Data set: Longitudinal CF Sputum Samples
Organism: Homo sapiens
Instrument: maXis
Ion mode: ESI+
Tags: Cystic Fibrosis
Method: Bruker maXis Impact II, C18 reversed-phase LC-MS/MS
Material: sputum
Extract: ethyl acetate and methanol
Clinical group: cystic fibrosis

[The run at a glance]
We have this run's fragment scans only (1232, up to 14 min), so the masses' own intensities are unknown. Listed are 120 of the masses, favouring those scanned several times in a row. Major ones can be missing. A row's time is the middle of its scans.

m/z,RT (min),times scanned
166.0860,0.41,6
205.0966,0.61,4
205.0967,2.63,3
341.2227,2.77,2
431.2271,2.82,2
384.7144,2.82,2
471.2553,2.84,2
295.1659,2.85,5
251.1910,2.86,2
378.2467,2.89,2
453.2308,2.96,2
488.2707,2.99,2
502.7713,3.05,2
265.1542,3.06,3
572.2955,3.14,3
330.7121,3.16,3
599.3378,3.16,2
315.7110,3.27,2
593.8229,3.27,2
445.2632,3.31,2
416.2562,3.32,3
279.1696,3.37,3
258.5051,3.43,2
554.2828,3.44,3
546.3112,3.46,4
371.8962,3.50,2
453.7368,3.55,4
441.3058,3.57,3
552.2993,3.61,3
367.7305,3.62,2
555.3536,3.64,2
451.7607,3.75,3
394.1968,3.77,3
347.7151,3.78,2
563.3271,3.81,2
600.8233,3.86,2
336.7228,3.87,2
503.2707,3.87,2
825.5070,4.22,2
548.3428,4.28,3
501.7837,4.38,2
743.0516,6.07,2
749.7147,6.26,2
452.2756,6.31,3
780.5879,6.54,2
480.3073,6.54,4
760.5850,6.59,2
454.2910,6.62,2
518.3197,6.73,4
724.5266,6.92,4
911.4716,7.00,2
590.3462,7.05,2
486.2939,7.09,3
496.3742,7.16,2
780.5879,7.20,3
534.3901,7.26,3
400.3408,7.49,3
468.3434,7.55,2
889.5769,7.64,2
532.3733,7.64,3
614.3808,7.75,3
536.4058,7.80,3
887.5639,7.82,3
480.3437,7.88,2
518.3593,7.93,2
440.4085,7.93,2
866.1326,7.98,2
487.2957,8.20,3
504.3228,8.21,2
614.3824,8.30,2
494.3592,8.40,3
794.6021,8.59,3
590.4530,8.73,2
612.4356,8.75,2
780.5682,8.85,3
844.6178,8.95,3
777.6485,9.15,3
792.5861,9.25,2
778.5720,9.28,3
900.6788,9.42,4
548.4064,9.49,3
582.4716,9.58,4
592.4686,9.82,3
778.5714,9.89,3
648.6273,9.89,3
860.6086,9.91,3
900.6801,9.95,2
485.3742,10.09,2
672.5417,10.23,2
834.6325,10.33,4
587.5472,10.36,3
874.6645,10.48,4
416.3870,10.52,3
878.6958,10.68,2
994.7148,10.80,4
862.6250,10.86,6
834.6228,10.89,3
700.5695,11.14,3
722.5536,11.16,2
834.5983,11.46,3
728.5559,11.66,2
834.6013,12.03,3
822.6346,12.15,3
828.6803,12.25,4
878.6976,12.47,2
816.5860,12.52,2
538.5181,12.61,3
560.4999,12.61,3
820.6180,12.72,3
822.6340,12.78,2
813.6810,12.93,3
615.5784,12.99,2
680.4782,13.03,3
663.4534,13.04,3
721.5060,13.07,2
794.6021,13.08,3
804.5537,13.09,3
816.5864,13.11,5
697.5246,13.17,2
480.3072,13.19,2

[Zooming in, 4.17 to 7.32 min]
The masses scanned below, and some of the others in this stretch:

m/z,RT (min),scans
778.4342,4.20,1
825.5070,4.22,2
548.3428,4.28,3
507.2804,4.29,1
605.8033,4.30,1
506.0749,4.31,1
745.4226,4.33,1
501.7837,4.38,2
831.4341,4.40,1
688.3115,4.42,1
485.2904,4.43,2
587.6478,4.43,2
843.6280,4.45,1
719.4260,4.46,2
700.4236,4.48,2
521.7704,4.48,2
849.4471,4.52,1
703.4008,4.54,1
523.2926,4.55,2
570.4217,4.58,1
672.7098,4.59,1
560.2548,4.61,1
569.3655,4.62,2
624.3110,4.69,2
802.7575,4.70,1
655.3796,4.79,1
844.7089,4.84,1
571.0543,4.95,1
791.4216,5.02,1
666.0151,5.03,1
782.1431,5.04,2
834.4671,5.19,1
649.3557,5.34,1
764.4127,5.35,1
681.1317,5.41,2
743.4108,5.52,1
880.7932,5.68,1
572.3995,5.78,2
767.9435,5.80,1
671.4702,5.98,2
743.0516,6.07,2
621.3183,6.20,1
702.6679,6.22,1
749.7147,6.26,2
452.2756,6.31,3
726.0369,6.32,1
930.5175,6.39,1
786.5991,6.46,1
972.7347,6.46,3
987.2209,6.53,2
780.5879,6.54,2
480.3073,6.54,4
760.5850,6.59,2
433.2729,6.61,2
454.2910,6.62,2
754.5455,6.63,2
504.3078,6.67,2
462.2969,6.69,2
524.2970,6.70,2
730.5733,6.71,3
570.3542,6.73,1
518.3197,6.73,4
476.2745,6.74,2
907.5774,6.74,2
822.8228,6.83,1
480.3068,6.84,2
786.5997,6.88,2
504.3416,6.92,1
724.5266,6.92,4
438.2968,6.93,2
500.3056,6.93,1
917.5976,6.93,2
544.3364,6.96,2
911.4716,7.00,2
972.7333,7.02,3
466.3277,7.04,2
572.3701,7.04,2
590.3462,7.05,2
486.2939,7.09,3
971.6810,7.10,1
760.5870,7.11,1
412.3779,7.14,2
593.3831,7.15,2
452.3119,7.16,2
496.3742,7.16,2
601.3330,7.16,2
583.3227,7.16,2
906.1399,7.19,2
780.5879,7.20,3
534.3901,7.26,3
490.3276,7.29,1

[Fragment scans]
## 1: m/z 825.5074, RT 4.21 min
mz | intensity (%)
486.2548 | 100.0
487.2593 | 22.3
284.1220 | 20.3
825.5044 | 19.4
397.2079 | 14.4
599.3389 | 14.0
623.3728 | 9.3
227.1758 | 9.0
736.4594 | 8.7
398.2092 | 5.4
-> Ion formula probably C39H69N8O11+.
Peak formulas, by exact mass: m/z 227.1758 C12H23N2O2+; m/z 486.2548 C21H36N5O8+; m/z 736.4594 C36H62N7O9+ loss of C3H7NO2; m/z 825.5044 C39H69N8O11+ precursor

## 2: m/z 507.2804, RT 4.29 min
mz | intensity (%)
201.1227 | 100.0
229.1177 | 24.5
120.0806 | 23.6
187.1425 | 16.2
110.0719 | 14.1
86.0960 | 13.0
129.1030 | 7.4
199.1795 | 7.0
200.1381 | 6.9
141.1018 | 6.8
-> Ion C25H39N4O7+, likely [M+H]+ of C25H38N4O7; structure open.
Peak formulas, by exact mass: m/z 86.0960 C5H12N+; m/z 120.0806 C8H10N+; m/z 141.1018 C7H13N2O+; m/z 199.1795 C11H23N2O+; m/z 200.1381 C9H18N3O2+; m/z 201.1227 C9H17N2O3+; m/z 229.1177 C10H17N2O4+

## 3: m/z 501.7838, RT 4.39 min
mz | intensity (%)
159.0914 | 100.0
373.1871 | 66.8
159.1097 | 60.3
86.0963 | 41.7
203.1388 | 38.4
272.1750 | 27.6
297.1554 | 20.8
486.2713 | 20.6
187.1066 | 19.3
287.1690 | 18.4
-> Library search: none. No formula scored well. By mass alone: 159.0914 C10H11N2+, 86.0963 C5H12N+. Possible markers: 159.0914 (tryptophan immonium), 86.0963 (leucine or isoleucine immonium).

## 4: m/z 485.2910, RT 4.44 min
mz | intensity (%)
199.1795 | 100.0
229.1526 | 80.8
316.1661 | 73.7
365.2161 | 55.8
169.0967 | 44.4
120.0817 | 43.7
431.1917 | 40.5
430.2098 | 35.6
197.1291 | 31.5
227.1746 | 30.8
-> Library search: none. No formula scored well. By mass alone: 169.0967 C8H13N2O2+.

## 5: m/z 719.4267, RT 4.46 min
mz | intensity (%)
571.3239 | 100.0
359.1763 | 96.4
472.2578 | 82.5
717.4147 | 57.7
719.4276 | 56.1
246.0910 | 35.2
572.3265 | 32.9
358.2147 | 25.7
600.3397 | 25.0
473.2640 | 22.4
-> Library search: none. No formula scored well.

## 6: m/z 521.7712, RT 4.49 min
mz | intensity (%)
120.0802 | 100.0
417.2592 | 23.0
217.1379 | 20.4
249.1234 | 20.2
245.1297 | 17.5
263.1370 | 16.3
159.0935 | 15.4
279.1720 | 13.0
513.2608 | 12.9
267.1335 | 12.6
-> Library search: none. No formula scored well. By mass alone: 120.0802 C8H10N+. Possible markers: 120.0802 (phenylalanine immonium).

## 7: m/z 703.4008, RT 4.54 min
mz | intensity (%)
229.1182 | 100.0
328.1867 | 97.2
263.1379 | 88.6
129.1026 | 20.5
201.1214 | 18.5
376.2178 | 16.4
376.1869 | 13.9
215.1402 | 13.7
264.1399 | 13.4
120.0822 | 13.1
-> Ion C35H55N6O9+, likely [M+H]+ of C35H54N6O9; structure open.
Peak formulas, by exact mass: m/z 129.1026 C6H13N2O+; m/z 215.1402 C13H17N3+•; m/z 263.1379 C14H19N2O3+; m/z 328.1867 C15H26N3O5+; m/z 376.1869 C19H26N3O5+; m/z 376.2178 C15H30N5O6+

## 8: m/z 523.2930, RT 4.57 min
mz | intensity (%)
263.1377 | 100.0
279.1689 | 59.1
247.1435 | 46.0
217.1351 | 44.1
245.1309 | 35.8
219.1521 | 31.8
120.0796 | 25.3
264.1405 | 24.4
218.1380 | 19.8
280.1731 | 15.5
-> Ion formula probably C26H43N4O5S+.
Peak formulas, by exact mass: m/z 120.0796 C8H10N+; m/z 219.1521 C10H23N2OS+; m/z 247.1435 C14H19N2O2+; m/z 263.1377 C14H19N2O3+; m/z 279.1689 C15H23N2O3+

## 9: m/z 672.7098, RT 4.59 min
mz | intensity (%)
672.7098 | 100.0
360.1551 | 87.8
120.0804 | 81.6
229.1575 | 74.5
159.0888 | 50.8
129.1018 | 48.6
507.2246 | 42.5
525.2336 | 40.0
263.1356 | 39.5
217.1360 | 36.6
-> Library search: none. No formula scored well. By mass alone: 120.0804 C8H10N+. Possible markers: 120.0804 (phenylalanine immonium).

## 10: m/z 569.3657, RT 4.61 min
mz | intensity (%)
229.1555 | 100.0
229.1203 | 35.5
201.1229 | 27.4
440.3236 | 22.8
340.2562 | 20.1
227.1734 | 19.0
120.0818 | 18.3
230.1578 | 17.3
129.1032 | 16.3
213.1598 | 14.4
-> Ion formula probably C27H49N6O7+. This scan alone may not settle the call.

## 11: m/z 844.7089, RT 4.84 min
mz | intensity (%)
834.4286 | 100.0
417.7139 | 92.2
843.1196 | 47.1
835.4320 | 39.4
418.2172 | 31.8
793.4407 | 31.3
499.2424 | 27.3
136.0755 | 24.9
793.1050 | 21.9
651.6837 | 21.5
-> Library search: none. No formula scored well. By mass alone: 136.0755 C8H10NO+. Possible markers: 136.0755 (tyrosine immonium).

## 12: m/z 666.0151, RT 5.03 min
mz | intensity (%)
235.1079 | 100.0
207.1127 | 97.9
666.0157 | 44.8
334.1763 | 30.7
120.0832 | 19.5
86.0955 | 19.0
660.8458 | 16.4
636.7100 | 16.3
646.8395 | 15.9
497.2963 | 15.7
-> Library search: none. No formula scored well. By mass alone: 86.0955 C5H12N+. Possible markers: 86.0955 (leucine or isoleucine immonium).

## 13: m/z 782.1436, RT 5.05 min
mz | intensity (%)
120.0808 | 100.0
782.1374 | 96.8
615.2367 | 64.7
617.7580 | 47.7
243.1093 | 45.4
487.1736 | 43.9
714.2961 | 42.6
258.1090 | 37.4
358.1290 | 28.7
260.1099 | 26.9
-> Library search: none. No formula scored well. By mass alone: 120.0808 C8H10N+. Possible markers: 120.0808 (phenylalanine immonium).

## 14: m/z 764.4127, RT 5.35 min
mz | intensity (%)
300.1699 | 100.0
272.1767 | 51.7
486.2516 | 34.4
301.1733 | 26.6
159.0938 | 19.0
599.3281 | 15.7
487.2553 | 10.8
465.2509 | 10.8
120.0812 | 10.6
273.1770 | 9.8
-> Ion C43H54N7O6+, likely [M+H]+ of C43H53N7O6; structure open.
Peak formulas, by exact mass: m/z 120.0812 C8H10N+; m/z 272.1767 C18H24O2+•; m/z 300.1699 C17H22N3O2+; m/z 486.2516 C33H32N3O+; m/z 599.3281 C40H43N2O3+

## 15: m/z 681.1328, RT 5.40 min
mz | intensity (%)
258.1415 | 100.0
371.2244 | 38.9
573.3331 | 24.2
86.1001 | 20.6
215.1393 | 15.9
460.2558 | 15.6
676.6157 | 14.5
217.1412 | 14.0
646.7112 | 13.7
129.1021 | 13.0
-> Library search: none. No formula scored well. By mass alone: 129.1021 C6H13N2O+.

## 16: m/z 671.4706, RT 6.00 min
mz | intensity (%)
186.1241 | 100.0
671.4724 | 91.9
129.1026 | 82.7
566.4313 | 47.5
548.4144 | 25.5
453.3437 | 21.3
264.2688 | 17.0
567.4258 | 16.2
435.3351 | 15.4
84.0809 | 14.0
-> Ion C33H63N6O8+, likely [M+H]+ of C33H62N6O8; structure open.
Peak formulas, by exact mass: m/z 84.0809 C5H10N+; m/z 129.1026 C6H13N2O+; m/z 186.1241 C8H16N3O2+; m/z 264.2688 C18H34N+; m/z 435.3351 C26H45NO4+•; m/z 671.4724 C33H63N6O8+ precursor

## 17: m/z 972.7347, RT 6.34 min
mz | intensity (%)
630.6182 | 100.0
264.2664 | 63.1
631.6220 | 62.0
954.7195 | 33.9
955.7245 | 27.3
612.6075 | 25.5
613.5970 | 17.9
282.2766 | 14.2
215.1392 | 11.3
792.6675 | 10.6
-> Ion C54H102NO13+, likely [M+H]+ of C54H101NO13; structure open. Likely class: Sphingolipids.
Peak formulas, by exact mass: m/z 612.6075 C42H78NO+; m/z 630.6182 C42H80NO2+; m/z 792.6675 C48H90NO7+; m/z 954.7195 C54H100NO12+ loss of H2O; m/z 955.7245 C54H101NO12+•

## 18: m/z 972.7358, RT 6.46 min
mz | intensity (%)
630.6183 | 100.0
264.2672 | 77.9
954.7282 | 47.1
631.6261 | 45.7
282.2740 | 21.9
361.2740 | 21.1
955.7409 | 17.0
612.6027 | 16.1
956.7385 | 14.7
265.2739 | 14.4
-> Likely the lipid Hex2Cer 42:2;O2 (C54H101NO13, [M+H]+).
Peak formulas, by exact mass: m/z 264.2672 C18H34N+; m/z 361.2740 C23H37O3+; m/z 630.6183 C42H80NO2+

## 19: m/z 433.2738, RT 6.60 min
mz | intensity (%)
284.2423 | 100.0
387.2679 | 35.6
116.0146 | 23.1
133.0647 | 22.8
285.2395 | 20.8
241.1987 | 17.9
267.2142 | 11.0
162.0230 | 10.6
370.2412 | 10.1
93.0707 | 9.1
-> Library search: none. No formula scored well. Mass differences fit CH2O2 to 387.2679.

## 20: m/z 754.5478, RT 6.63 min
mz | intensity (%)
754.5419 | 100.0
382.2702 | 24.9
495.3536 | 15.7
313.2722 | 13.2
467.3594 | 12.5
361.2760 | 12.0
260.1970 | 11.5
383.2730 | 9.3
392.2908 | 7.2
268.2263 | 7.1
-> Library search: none. No formula scored well.

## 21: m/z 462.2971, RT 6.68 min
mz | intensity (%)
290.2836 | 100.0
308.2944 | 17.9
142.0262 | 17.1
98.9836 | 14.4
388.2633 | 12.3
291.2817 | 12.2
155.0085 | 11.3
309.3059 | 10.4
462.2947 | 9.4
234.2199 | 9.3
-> A weak lead: LPE O-18:3, C23H44NO6P, [M+H]+.
Peak formulas, by exact mass: m/z 98.9836 H4O4P+; m/z 142.0262 C2H9NO4P+; m/z 234.2199 C16H28N+; m/z 290.2836 C20H36N+; m/z 308.2944 C20H38NO+; m/z 462.2947 C23H45NO6P+ precursor

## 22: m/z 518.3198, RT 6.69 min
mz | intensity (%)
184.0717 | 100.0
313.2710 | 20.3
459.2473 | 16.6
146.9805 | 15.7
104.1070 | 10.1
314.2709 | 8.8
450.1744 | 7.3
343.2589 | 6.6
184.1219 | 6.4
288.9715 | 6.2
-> Ion formula probably C24H50NNaO7P+. Likely class: Glycerophospholipids.
Peak formulas, by exact mass: m/z 104.1070 C5H14NO+; m/z 146.9805 C2H5NaO4P+; m/z 459.2473 C21H41NaO7P+ loss of C3H9N

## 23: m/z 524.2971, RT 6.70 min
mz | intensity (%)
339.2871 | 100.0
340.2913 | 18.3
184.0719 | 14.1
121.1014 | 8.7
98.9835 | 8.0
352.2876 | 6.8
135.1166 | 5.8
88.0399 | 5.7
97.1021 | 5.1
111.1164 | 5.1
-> A weak lead: LPS 18:1, C24H46NO9P, [M+H]+.
Peak formulas, by exact mass: m/z 88.0399 C3H6NO2+; m/z 98.9835 H4O4P+; m/z 111.1164 C8H15+; m/z 121.1014 C9H13+; m/z 135.1166 C10H15+; m/z 339.2871 C21H39O3+

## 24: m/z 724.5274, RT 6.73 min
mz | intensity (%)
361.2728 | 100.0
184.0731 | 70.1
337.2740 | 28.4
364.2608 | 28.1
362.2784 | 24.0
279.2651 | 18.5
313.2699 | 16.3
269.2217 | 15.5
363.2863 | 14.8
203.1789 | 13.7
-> Ion C41H75NO7P+, likely [M+H]+ of C41H74NO7P; structure open.
Peak formulas, by exact mass: m/z 203.1789 C15H23+; m/z 337.2740 C21H37O3+; m/z 361.2728 C23H37O3+

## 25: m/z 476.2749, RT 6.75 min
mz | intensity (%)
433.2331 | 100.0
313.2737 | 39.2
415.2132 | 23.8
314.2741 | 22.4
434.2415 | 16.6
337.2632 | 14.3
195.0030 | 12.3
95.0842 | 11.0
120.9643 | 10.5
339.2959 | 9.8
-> A weak lead: LPE 16:0, C21H44NO7P, [M+Na]+.
Peak formulas, by exact mass: m/z 195.0030 C3H9NaO6P+; m/z 313.2737 C19H37O3+; m/z 433.2331 C19H39NaO7P+ loss of C2H5N

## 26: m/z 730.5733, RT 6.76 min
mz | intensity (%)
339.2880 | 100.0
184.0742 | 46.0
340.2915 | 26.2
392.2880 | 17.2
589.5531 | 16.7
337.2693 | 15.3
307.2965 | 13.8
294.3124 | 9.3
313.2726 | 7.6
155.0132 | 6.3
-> Composition C41H81NO7P+; not identified further. This scan alone may not settle the call.

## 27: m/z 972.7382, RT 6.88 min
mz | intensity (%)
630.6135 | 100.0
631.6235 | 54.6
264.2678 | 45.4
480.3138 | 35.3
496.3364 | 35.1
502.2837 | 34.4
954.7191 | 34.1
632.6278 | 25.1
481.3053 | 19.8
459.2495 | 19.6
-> Ion C54H102NO13+, likely [M+H]+ of C54H101NO13; structure open. This scan alone may not settle the call.
Peak formulas, by exact mass: m/z 264.2678 C18H34N+; m/z 459.2495 C30H35O4+; m/z 480.3138 C23H46NO9+; m/z 496.3364 C28H48O7+•; m/z 502.2837 C21H44NO12+; m/z 630.6135 C42H80NO2+; m/z 954.7191 C54H100NO12+ loss of H2O

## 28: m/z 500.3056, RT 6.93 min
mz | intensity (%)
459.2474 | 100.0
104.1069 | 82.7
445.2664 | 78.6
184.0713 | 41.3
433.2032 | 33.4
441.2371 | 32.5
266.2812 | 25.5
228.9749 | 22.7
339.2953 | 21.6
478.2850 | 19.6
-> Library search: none. No formula scored well. By mass alone: 104.1069 C5H14NO+. Possible markers: 104.1069 (choline).

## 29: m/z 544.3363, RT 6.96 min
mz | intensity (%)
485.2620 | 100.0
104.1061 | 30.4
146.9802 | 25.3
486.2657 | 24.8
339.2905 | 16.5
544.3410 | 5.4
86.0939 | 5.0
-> Composition C26H52NNaO7P+; not identified further. Likely class: Glycerophospholipids.
Peak formulas, by exact mass: m/z 104.1061 C5H14NO+; m/z 485.2620 C23H43NaO7P+ loss of C3H9N; m/z 544.3410 C26H52NNaO7P+ precursor

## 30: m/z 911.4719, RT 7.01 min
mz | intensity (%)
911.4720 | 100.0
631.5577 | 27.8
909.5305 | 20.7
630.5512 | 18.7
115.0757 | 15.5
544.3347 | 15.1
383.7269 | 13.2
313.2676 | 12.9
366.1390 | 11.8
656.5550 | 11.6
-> Ion formula probably C46H75N2O12S2+.
Peak formulas, by exact mass: m/z 115.0757 C6H11O2+; m/z 313.2676 C18H37N2S+; m/z 911.4720 C46H75N2O12S2+ precursor

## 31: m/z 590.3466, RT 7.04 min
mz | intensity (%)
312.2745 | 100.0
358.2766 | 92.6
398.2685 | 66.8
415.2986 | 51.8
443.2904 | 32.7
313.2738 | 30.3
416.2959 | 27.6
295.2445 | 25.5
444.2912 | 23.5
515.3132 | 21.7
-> Ion C28H52N3O8S+, likely [M+H]+ of C28H51N3O8S; structure open.
Peak formulas, by exact mass: m/z 295.2445 C19H35S+; m/z 313.2738 C19H37O3+; m/z 358.2766 C20H40NO2S+; m/z 415.2986 C22H43N2O3S+; m/z 416.2959 C26H42NOS+; m/z 444.2912 C27H42NO2S+; m/z 515.3132 C26H47N2O6S+ loss of C2H5NO2

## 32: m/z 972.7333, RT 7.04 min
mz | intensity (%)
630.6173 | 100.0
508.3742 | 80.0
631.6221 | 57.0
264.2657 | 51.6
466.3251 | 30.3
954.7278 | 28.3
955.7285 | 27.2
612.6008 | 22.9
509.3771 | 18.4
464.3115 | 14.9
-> Likely the lipid Hex2Cer 42:2;O2 (C54H101NO13, [M+H]+).
Peak formulas, by exact mass: m/z 464.3115 C27H44O6+•; m/z 508.3742 C30H52O6+•; m/z 630.6173 C42H80NO2+; m/z 955.7285 C54H101NO12+•

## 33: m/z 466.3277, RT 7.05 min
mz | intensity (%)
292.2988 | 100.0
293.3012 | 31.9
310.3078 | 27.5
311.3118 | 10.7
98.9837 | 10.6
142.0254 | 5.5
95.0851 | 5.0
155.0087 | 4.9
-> Ion C23H49NO6P+, likely [M+H]+ of C23H48NO6P; structure open. This scan alone may not settle the call.
Peak formulas, by exact mass: m/z 95.0851 C7H11+; m/z 98.9837 H4O4P+; m/z 142.0254 C2H9NO4P+; m/z 292.2988 C20H38N+

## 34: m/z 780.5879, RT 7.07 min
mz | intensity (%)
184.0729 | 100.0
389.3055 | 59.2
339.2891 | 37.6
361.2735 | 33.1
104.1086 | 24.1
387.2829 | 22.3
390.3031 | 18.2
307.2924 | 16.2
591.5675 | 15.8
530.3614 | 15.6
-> Ion formula probably C45H83NO7P+. Likely class: Glycerophospholipids.
Peak formulas, by exact mass: m/z 339.2891 C21H39O3+; m/z 361.2735 C23H37O3+; m/z 389.3055 C25H41O3+; m/z 530.3614 C28H53NO6P+; m/z 591.5675 C39H75O3+

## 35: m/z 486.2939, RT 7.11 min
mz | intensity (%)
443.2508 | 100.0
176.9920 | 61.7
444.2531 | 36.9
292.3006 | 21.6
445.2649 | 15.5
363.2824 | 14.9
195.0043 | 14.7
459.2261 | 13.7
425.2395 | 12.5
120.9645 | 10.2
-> A weak lead: LPE O-18:2, C23H46NO6P, [M+Na]+.
Peak formulas, by exact mass: m/z 176.9920 C3H7NaO5P+; m/z 292.3006 C20H38N+; m/z 425.2395 C21H39NaO5P+ loss of C2H7NO; m/z 443.2508 C21H41NaO6P+ loss of C2H5N

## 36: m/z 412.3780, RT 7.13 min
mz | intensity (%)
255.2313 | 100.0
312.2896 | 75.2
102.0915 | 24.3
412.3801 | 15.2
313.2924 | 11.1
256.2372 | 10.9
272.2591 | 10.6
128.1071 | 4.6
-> Ion C25H50NO3+, likely [M+H]+ of C25H49NO3; structure open. Likely class: Fatty Acyls.
Peak formulas, by exact mass: m/z 102.0915 C5H12NO+; m/z 128.1071 C7H14NO+; m/z 255.2313 C16H31O2+; m/z 272.2591 C16H34NO2+; m/z 312.2896 C19H38NO2+; m/z 412.3801 C25H50NO3+ precursor
Structure candidates for C25H49NO3 [M+H]+, most likely first: 18% CCCCCCCCCCCCCC(=O)OCCN1C(C)(C)CC(O)CC1(C)C (in silico); 82% something else

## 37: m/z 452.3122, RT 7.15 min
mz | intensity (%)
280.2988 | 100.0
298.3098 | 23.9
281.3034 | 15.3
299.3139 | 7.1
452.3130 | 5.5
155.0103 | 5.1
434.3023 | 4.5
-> Composition C22H47NO6P+; not identified further.
Peak formulas, by exact mass: m/z 155.0103 C3H8O5P+; m/z 280.2988 C19H38N+; m/z 298.3098 C19H40NO+; m/z 434.3023 C22H45NO5P+ loss of H2O; m/z 452.3130 C22H47NO6P+ precursor

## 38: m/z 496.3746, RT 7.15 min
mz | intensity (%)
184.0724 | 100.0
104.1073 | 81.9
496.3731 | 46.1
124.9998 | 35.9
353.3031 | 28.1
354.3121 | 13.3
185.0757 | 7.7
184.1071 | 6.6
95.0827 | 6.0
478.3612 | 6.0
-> A weak lead: LPC O-17:0, C25H54NO6P, [M+H]+.
Peak formulas, by exact mass: m/z 104.1073 C5H14NO+; m/z 124.9998 C2H6O4P+; m/z 353.3031 C22H41O3+; m/z 496.3731 C25H55NO6P+ precursor

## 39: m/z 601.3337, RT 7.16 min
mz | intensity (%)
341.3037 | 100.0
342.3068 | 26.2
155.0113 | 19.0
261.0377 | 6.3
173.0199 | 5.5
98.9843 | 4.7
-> A weak lead: LPI 18:0, C27H53O12P, [M+H]+.
Peak formulas, by exact mass: m/z 98.9843 H4O4P+; m/z 173.0199 C3H10O6P+; m/z 261.0377 C13H9O6+; m/z 341.3037 C21H41O3+

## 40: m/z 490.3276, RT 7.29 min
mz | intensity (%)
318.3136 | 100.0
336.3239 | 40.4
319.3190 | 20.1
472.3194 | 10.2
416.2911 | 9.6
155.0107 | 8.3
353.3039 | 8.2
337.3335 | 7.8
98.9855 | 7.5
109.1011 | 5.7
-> Composition C25H49NO6P+; not identified further. Likely class: Glycerophospholipids.
Peak formulas, by exact mass: m/z 109.1011 C8H13+; m/z 155.0107 C3H8O5P+; m/z 318.3136 C22H40N+; m/z 336.3239 C22H42NO+; m/z 353.3039 C22H41O3+; m/z 416.2911 C22H43NO4P+ loss of C3H6O2; m/z 472.3194 C25H47NO5P+ loss of H2O

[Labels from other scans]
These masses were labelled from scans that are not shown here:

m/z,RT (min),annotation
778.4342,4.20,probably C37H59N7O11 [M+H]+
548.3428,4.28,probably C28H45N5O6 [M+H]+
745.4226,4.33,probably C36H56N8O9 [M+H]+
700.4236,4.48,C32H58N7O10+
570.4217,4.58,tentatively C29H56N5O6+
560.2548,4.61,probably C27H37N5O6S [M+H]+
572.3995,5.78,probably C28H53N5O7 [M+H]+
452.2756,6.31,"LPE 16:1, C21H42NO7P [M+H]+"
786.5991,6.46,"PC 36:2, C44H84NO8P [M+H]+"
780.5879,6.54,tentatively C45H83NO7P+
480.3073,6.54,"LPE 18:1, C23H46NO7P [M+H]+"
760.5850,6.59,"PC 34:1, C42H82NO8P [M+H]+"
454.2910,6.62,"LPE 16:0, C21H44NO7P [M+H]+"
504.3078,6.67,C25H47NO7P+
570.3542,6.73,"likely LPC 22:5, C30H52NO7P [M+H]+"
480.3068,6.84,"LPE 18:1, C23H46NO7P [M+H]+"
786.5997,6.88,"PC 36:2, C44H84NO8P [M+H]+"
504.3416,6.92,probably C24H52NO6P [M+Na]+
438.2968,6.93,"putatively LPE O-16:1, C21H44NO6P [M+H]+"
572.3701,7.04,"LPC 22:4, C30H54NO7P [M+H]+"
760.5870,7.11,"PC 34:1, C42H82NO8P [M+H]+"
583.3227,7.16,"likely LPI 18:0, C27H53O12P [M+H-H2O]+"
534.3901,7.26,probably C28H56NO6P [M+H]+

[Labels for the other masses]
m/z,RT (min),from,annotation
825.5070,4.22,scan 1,tentatively C39H69N8O11+
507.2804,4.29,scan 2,probably C25H38N4O7 [M+H]+
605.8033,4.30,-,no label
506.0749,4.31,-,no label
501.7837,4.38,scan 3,no label
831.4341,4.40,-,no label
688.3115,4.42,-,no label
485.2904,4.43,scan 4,no label
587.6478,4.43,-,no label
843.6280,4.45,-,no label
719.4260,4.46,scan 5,no label
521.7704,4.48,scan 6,no label
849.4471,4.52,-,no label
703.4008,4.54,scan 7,probably C35H54N6O9 [M+H]+
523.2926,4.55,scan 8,tentatively C26H43N4O5S+
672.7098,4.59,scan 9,no label
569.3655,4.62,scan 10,tentatively C27H49N6O7+
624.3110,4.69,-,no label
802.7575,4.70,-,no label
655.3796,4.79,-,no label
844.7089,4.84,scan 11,no label
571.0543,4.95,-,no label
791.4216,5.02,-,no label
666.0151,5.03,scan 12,no label
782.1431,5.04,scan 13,no label
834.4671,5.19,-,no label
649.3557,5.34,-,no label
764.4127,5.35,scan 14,probably C43H53N7O6 [M+H]+
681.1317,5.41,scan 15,no label
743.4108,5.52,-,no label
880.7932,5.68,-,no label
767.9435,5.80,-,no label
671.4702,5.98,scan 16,probably C33H62N6O8 [M+H]+
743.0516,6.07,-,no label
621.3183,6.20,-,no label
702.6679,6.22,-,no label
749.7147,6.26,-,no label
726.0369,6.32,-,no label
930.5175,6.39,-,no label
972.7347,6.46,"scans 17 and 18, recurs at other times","likely Hex2Cer 42:2;O2, C54H101NO13 [M+H]+ (perhaps background, or a peak's tail)"
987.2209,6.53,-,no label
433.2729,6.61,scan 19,no label
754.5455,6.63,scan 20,no label
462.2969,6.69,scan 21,"tentatively LPE O-18:3, C23H44NO6P [M+H]+"
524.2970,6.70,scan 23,"tentatively LPS 18:1, C24H46NO9P [M+H]+"
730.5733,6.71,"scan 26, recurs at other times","probably C41H81NO7P+ (perhaps background, or a peak's tail)"
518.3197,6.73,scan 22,tentatively C24H50NNaO7P+
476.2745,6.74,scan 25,"tentatively LPE 16:0, C21H44NO7P [M+Na]+"
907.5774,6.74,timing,probably [2M+H]+ of the molecule that gives 476.2745 (tentatively LPE 16:0)
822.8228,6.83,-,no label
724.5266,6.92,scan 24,probably C41H74NO7P [M+H]+
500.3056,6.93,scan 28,no label
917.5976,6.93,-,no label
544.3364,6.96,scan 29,C26H52NNaO7P+
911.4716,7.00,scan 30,tentatively C46H75N2O12S2+
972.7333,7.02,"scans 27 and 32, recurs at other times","likely Hex2Cer 42:2;O2, C54H101NO13 [M+H]+ (perhaps background, or a peak's tail)"
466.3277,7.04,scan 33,probably C23H48NO6P [M+H]+
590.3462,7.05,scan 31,probably C28H51N3O8S [M+H]+
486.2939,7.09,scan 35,"tentatively LPE O-18:2, C23H46NO6P [M+Na]+"
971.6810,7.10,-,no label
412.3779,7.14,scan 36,probably C25H49NO3 [M+H]+
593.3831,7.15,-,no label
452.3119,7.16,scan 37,C22H47NO6P+
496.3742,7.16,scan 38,"tentatively LPC O-17:0, C25H54NO6P [M+H]+"
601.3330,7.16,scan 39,"tentatively LPI 18:0, C27H53O12P [M+H]+"
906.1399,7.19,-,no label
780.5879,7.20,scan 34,tentatively C45H83NO7P+
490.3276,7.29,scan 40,C25H49NO6P+

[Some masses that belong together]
- At 6.74 min, 2 masses probably come from one molecule, tentatively LPE 16:0 (C21H44NO7P): 476.2745 [M+Na]+ and 907.5774 [2M+H]+.